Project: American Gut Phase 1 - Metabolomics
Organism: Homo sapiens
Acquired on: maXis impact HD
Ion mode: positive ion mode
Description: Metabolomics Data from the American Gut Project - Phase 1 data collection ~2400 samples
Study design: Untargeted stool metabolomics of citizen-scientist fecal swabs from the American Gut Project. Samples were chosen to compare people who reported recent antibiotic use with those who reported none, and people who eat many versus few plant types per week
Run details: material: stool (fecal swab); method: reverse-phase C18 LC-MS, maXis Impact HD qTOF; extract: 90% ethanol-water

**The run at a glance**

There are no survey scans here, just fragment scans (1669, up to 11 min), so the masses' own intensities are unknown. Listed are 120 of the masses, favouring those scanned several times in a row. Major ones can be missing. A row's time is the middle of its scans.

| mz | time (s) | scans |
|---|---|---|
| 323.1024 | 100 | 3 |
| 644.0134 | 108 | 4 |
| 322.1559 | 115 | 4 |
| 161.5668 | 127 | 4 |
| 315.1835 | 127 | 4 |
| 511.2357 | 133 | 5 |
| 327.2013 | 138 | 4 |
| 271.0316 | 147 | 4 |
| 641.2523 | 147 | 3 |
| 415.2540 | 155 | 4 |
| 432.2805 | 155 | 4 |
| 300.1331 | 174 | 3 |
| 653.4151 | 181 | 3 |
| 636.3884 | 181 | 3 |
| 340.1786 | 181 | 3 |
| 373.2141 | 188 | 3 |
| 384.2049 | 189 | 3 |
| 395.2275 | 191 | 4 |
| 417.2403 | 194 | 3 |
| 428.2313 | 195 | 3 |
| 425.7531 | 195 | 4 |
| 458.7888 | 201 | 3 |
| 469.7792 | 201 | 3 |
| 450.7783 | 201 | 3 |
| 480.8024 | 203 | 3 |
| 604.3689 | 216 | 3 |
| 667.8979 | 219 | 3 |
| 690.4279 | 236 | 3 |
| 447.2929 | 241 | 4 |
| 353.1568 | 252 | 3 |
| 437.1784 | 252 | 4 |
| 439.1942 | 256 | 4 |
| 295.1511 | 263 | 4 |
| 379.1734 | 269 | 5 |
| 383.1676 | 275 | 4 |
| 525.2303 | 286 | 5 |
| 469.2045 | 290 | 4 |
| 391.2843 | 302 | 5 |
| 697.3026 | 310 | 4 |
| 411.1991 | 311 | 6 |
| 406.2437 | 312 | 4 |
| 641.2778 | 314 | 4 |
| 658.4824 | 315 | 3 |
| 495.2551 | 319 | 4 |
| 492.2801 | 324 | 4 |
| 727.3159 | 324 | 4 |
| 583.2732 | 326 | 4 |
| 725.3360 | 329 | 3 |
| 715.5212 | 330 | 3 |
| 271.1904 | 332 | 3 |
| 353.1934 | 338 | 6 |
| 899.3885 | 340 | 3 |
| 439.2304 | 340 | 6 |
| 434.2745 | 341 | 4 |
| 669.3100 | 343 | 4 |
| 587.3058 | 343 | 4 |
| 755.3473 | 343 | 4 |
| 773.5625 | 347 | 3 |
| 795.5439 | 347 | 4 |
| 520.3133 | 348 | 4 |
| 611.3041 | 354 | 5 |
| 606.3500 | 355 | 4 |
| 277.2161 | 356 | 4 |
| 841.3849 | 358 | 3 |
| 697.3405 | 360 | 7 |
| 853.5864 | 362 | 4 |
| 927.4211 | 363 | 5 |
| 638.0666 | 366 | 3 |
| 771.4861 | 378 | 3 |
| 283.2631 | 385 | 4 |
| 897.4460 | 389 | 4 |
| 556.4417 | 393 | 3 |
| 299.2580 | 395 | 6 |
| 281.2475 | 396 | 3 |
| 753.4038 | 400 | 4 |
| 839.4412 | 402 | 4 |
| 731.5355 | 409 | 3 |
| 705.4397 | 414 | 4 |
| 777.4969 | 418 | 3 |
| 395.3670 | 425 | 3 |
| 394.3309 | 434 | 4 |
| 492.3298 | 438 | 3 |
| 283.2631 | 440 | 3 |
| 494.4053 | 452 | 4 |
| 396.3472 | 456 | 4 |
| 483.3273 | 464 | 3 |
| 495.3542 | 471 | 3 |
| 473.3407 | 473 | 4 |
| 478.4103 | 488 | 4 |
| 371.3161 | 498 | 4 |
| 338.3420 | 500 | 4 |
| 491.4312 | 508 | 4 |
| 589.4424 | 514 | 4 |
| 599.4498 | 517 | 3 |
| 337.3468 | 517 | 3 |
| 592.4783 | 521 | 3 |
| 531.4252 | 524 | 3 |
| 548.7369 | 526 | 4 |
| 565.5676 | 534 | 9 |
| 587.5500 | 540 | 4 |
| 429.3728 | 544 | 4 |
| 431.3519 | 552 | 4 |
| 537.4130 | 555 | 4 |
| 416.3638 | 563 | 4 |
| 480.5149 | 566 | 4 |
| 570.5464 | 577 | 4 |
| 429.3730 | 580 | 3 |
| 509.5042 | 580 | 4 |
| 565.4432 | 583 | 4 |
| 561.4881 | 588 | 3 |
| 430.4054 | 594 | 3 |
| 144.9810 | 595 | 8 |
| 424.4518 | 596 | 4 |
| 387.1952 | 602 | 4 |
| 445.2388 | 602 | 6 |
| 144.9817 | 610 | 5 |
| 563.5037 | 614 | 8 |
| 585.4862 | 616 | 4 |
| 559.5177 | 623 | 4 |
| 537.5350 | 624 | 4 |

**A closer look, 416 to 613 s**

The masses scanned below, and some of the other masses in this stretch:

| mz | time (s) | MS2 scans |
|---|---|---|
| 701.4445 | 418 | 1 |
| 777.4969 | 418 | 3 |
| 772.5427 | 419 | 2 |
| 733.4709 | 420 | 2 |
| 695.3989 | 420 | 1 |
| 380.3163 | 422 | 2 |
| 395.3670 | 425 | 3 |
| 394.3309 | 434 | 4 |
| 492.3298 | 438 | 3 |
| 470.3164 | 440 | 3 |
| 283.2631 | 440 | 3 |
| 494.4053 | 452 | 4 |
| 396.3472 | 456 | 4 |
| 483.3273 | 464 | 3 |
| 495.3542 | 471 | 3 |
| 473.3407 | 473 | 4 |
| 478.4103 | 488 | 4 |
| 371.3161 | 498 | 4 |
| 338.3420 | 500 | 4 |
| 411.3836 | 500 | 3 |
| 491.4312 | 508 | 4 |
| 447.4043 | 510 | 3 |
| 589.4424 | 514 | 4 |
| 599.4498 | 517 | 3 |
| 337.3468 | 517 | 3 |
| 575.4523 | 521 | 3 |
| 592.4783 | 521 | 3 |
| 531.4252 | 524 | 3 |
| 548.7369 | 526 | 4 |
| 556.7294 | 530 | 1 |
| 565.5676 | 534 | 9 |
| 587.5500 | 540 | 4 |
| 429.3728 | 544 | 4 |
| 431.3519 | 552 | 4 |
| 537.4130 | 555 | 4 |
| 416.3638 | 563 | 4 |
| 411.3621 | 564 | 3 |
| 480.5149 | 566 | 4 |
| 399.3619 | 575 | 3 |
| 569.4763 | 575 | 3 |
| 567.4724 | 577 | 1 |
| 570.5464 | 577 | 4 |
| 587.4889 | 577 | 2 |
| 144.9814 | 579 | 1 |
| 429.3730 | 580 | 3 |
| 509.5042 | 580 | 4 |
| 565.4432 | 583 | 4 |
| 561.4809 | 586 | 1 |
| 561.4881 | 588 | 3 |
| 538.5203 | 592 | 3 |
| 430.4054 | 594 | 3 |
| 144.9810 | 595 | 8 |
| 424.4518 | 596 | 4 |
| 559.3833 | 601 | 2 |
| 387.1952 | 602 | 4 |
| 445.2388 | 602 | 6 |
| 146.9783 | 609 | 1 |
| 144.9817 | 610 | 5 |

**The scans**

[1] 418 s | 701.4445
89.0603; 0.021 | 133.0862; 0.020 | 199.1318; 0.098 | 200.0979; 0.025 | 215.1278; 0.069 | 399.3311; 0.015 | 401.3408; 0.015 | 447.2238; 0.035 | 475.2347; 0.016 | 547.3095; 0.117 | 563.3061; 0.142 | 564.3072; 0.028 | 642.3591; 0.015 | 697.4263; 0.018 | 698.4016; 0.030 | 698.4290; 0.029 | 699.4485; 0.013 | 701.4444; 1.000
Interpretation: Ion formula probably C35H66NaO12+. This ion alone may not settle the call.
Peak assignments: m/z 701.4444 precursor | m/z 447.2238 C21H35O10+ | m/z 401.3408 C25H46NaO2+ | m/z 215.1278 C11H19O4+ | m/z 199.1318 C11H19O3+ | m/z 89.0603 C4H9O2+

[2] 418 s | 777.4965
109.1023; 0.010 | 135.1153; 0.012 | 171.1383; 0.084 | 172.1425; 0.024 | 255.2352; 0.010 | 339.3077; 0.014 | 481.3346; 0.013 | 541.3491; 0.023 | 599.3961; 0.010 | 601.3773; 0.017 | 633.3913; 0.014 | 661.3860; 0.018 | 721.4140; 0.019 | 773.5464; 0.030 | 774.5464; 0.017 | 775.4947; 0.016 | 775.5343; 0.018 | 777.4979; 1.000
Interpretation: Ion formula probably C38H74NaO14+. A better scan would help confirm this.

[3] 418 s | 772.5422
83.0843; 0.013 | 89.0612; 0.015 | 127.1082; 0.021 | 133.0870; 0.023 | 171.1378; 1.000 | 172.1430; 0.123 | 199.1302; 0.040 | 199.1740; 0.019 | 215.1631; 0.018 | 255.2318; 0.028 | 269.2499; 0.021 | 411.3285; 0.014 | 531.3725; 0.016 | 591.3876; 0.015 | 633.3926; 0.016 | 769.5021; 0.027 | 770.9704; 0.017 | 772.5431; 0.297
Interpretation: [M+NH4]+ of C38H74O14; a weak lead is CCCCCCCC(=O)OCCOCCOCCOCCOCCOCCOCCOCCOCCOCCOCCOC(=O)CCCCCCC or something close to it. A better scan would help confirm this.
Peak assignments: m/z 772.5431 precursor | m/z 171.1378 C10H19O2+
Chance of each structure for C38H74O14 [M+NH4]+: CCCCCCCC(=O)OCCOCCOCCOCCOCCOCCOCCOCCOCCOCCOCCOC(=O)CCCCCCC: 0.23 | CCCCCCCCCC(=O)OCCOCCOCCOCCOCCOCCOCCOCCOCCOCCOCCOC(=O)CCCCC: 0.19 | CCCCCCCC(=O)OCCOCCOCCOCCOCCOCCOCCOCCOCCOCCOCCOC(=O)C(CC)CCCC: 0.11 | CCCCC(CC)C(=O)OCCOCCOCCOCCOCCOCCOCCOCCOCCOCCOCCOC(=O)C(CC)CCCC: 0.04 | other: 0.43

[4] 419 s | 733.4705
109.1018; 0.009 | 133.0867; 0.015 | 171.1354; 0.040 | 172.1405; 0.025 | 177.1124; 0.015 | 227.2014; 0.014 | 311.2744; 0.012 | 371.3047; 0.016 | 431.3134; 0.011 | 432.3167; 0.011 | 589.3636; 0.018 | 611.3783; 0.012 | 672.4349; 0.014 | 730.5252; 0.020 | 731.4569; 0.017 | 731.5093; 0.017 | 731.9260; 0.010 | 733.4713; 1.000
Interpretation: Ion formula probably C36H70NaO13+. A better scan would help confirm this.

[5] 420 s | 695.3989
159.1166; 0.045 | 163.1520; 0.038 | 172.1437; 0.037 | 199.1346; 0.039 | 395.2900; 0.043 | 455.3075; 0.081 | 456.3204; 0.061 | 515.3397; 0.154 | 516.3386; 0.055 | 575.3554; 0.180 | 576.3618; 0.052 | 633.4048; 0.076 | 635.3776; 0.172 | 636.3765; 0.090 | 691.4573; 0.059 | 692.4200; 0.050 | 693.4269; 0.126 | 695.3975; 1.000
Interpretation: Ion formula probably C35H60NaO12+. A better scan would help confirm this.

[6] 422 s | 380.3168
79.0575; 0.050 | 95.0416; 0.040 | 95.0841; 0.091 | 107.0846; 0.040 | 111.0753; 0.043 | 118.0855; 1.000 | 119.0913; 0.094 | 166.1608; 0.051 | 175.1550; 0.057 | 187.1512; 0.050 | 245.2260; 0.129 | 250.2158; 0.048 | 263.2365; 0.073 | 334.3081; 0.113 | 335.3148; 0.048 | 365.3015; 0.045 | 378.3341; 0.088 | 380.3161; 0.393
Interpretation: A weak lead: FA 18:2 amide of valine, C23H41NO3, [M+H]+. A better scan would help confirm this.
Peak assignments: m/z 380.3161 precursor | m/z 263.2365 C18H31O+ | m/z 250.2158 C16H28NO+ | m/z 245.2260 C18H29+ | m/z 118.0855 C5H12NO2+

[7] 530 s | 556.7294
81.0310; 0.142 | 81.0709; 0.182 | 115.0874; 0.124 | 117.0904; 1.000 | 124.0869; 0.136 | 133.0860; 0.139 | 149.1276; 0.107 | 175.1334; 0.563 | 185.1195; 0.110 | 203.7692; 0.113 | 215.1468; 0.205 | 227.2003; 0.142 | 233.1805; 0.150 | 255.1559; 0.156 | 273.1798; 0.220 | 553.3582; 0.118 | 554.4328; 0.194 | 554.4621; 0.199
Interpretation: Low-mass fragments fit 149.1276 C6H17N2O2+, 115.0874 C5H11N2O+.

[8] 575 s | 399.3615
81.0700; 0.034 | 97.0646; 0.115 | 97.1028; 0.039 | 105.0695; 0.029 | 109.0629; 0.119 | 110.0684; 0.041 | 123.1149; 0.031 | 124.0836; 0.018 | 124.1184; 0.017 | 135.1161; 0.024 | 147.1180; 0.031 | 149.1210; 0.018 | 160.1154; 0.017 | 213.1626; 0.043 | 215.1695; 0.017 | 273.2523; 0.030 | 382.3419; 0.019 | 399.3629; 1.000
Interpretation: The ion is C28H47O+.

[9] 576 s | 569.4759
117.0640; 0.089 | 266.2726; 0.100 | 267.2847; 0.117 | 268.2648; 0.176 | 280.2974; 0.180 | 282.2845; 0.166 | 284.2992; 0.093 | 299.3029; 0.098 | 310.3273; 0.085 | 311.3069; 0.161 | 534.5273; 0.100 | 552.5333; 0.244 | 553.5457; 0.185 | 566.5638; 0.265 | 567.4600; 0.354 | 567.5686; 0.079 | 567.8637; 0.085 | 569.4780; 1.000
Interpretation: No annotation.

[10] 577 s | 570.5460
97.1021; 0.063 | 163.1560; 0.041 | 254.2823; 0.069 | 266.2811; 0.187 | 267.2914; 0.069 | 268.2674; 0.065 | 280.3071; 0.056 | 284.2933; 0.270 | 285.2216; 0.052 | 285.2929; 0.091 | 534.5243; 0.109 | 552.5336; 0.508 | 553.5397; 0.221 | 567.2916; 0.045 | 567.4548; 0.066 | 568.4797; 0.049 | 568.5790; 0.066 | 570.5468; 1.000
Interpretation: Probably Cer 35:0;O3, C35H71NO4, as [M+H]+.
Peak assignments: m/z 570.5468 precursor | m/z 552.5336 C35H70NO3+ (H2O lost) | m/z 534.5243 C35H68NO2+ (2 H2O lost) | m/z 284.2933 C18H38NO+ | m/z 97.1021 C7H13+

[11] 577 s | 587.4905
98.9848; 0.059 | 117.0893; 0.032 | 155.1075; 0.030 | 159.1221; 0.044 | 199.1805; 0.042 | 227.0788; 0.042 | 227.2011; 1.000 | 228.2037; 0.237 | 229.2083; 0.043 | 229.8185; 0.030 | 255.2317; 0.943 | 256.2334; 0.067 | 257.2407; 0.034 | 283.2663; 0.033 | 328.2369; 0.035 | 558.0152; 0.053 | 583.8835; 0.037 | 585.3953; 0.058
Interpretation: Ion formula probably C34H67O7+. A better scan would help confirm this.
Peak assignments: m/z 255.2317 C16H31O2+ | m/z 227.2011 C14H27O2+

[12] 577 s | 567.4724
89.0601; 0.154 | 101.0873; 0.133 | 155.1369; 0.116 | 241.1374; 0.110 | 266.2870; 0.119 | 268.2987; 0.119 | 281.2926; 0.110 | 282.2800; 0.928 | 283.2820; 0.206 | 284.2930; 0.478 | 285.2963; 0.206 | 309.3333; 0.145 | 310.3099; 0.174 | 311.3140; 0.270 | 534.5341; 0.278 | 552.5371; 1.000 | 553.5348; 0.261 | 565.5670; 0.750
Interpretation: Low-mass fragments fit 89.0601 C4H9O2+. Possible markers: 89.0601 (polyethylene glycol unit).

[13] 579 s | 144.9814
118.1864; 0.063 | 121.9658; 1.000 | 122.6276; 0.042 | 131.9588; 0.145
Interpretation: Reads as inorganic or metal-containing ion.

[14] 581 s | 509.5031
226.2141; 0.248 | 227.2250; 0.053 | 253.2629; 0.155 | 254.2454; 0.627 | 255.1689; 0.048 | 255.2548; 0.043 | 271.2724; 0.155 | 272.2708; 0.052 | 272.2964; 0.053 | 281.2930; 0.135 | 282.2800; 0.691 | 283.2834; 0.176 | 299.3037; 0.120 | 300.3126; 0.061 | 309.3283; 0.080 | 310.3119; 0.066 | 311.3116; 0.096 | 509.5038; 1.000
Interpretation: Ion formula probably C32H65N2O2+. A better scan would help confirm this.

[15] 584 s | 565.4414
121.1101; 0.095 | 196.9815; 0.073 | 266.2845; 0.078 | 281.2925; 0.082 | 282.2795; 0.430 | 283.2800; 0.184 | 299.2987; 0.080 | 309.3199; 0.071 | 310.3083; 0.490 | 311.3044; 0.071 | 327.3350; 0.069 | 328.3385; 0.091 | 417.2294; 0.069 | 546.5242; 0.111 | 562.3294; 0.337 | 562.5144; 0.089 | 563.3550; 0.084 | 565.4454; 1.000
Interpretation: Ion formula probably C32H62NaO6+. This ion alone may not settle the call.

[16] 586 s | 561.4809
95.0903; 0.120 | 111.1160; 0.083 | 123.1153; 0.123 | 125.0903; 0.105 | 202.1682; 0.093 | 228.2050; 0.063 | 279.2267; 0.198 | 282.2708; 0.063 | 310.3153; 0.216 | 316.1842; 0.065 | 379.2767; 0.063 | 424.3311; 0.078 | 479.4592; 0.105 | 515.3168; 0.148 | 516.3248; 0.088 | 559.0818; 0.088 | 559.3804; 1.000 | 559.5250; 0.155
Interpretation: Low-mass fragments fit 111.1160 C8H15+.

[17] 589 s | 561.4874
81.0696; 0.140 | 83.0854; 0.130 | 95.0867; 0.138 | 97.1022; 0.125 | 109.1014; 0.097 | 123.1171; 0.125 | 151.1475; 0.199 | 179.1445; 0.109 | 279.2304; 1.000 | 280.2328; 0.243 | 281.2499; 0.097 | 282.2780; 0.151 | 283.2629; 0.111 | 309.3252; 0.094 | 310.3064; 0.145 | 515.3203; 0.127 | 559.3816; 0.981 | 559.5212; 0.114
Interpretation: The ion is C36H65O4+. A better scan would help confirm this.

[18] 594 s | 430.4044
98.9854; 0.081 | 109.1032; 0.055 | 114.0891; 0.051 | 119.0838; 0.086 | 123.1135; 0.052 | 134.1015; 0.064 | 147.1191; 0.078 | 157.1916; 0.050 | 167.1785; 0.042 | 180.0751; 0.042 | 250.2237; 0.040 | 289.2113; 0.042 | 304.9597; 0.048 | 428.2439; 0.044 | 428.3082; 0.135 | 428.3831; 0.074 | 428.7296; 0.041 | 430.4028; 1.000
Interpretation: Ion formula probably C29H52NO+. A better scan would help confirm this.

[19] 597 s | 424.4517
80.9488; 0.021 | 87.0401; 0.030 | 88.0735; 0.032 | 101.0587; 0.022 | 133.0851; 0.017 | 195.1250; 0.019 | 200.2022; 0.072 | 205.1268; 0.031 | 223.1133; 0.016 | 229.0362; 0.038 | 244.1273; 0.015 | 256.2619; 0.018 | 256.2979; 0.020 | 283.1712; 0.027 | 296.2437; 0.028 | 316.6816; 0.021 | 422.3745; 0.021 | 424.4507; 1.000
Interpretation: Ion formula probably C28H58NO+. A better scan would help confirm this.

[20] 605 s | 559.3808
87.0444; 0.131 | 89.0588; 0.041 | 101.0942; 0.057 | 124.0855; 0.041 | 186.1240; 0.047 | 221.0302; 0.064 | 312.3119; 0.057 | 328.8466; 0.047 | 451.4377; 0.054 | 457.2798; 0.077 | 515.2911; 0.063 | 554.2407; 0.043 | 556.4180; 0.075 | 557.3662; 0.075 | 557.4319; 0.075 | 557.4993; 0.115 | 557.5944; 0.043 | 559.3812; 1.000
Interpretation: Low-mass fragments fit 89.0588 C4H9O2+, 87.0444 C4H7O2+. Possible markers: 89.0588 (polyethylene glycol unit).

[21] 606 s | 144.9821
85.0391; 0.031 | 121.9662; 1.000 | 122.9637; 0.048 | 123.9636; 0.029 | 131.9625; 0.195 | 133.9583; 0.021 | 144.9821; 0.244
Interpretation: Reads as inorganic or metal-containing ion.

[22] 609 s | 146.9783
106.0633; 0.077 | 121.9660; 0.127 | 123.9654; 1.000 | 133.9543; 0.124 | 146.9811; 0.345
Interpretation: Reads as inorganic or metal-containing ion.

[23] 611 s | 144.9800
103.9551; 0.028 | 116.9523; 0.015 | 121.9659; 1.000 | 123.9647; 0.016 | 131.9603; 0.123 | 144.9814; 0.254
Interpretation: Reads as inorganic or metal-containing ion.

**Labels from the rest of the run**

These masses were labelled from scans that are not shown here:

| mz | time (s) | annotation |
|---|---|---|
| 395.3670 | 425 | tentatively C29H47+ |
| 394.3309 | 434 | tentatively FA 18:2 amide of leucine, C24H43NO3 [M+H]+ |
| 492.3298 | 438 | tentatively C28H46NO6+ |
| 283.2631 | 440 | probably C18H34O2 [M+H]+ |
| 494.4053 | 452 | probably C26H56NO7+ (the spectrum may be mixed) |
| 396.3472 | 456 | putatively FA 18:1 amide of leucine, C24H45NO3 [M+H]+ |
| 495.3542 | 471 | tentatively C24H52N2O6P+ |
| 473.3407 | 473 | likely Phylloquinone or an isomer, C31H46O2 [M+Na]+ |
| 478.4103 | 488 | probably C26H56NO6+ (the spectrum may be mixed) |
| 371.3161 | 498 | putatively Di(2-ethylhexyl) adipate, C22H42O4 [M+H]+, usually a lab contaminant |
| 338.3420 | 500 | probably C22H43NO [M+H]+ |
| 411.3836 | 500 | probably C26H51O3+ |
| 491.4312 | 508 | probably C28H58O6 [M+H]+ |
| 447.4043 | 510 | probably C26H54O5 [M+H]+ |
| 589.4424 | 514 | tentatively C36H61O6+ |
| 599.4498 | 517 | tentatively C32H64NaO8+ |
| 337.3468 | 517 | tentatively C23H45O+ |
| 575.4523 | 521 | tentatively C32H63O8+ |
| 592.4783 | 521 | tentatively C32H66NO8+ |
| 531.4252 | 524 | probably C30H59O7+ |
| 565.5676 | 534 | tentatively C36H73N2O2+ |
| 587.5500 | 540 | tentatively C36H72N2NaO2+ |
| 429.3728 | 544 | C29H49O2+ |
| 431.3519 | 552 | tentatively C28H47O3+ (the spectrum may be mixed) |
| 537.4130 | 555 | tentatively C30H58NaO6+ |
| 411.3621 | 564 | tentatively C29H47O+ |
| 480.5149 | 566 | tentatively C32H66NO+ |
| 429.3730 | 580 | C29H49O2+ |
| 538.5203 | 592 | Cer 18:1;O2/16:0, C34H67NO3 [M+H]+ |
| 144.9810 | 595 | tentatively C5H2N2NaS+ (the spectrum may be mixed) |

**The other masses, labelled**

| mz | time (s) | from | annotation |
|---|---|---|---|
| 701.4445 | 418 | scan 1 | tentatively C35H66NaO12+ |
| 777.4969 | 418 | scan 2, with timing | probably [M+Na]+ of the molecule that gives 772.5427 (C38H74O14), usually a lab contaminant |
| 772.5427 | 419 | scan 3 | tentatively CCCCCCCC(=O)OCCOCCOCCOCCOCCOCCOCCOCCOCCOCCOCCOC(=O)CCCCCCC or an isomer, C38H74O14 [M+NH4]+, usually a lab contaminant |
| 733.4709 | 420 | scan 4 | tentatively C36H70NaO13+ |
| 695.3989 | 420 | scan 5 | tentatively C35H60NaO12+ |
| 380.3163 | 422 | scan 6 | tentatively FA 18:2 amide of valine, C23H41NO3 [M+H]+ |
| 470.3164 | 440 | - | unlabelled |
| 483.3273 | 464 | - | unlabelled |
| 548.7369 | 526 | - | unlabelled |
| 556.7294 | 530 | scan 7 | unlabelled |
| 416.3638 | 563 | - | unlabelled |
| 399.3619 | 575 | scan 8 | probably C28H47O+ |
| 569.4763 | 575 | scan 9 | unlabelled |
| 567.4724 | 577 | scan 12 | unlabelled |
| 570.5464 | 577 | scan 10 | likely Cer 35:0;O3, C35H71NO4 [M+H]+ |
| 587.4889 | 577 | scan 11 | tentatively C34H67O7+ |
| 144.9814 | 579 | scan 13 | probably an inorganic or metal-containing ion |
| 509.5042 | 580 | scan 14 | tentatively C32H65N2O2+ |
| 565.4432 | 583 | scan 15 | tentatively C32H62NaO6+ |
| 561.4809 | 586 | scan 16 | unlabelled |
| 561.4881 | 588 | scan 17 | probably C36H65O4+ |
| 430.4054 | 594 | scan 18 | tentatively C29H52NO+ |
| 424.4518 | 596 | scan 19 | tentatively C28H58NO+ |
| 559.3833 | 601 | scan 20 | unlabelled |
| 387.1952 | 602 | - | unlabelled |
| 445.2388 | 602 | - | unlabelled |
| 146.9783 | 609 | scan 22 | probably an inorganic or metal-containing ion |
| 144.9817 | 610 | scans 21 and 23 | probably an inorganic or metal-containing ion |

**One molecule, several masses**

- At 419 s, 2 masses probably come from one molecule, tentatively CCCCCCCC(=O)OCCOCCOCCOCCOCCOCCOCCOCCOCCOCCOCCOC(=O)CCCCCCC or an isomer (C38H74O14), usually a lab contaminant: 772.5427 [M+NH4]+ and 777.4969 [M+Na]+.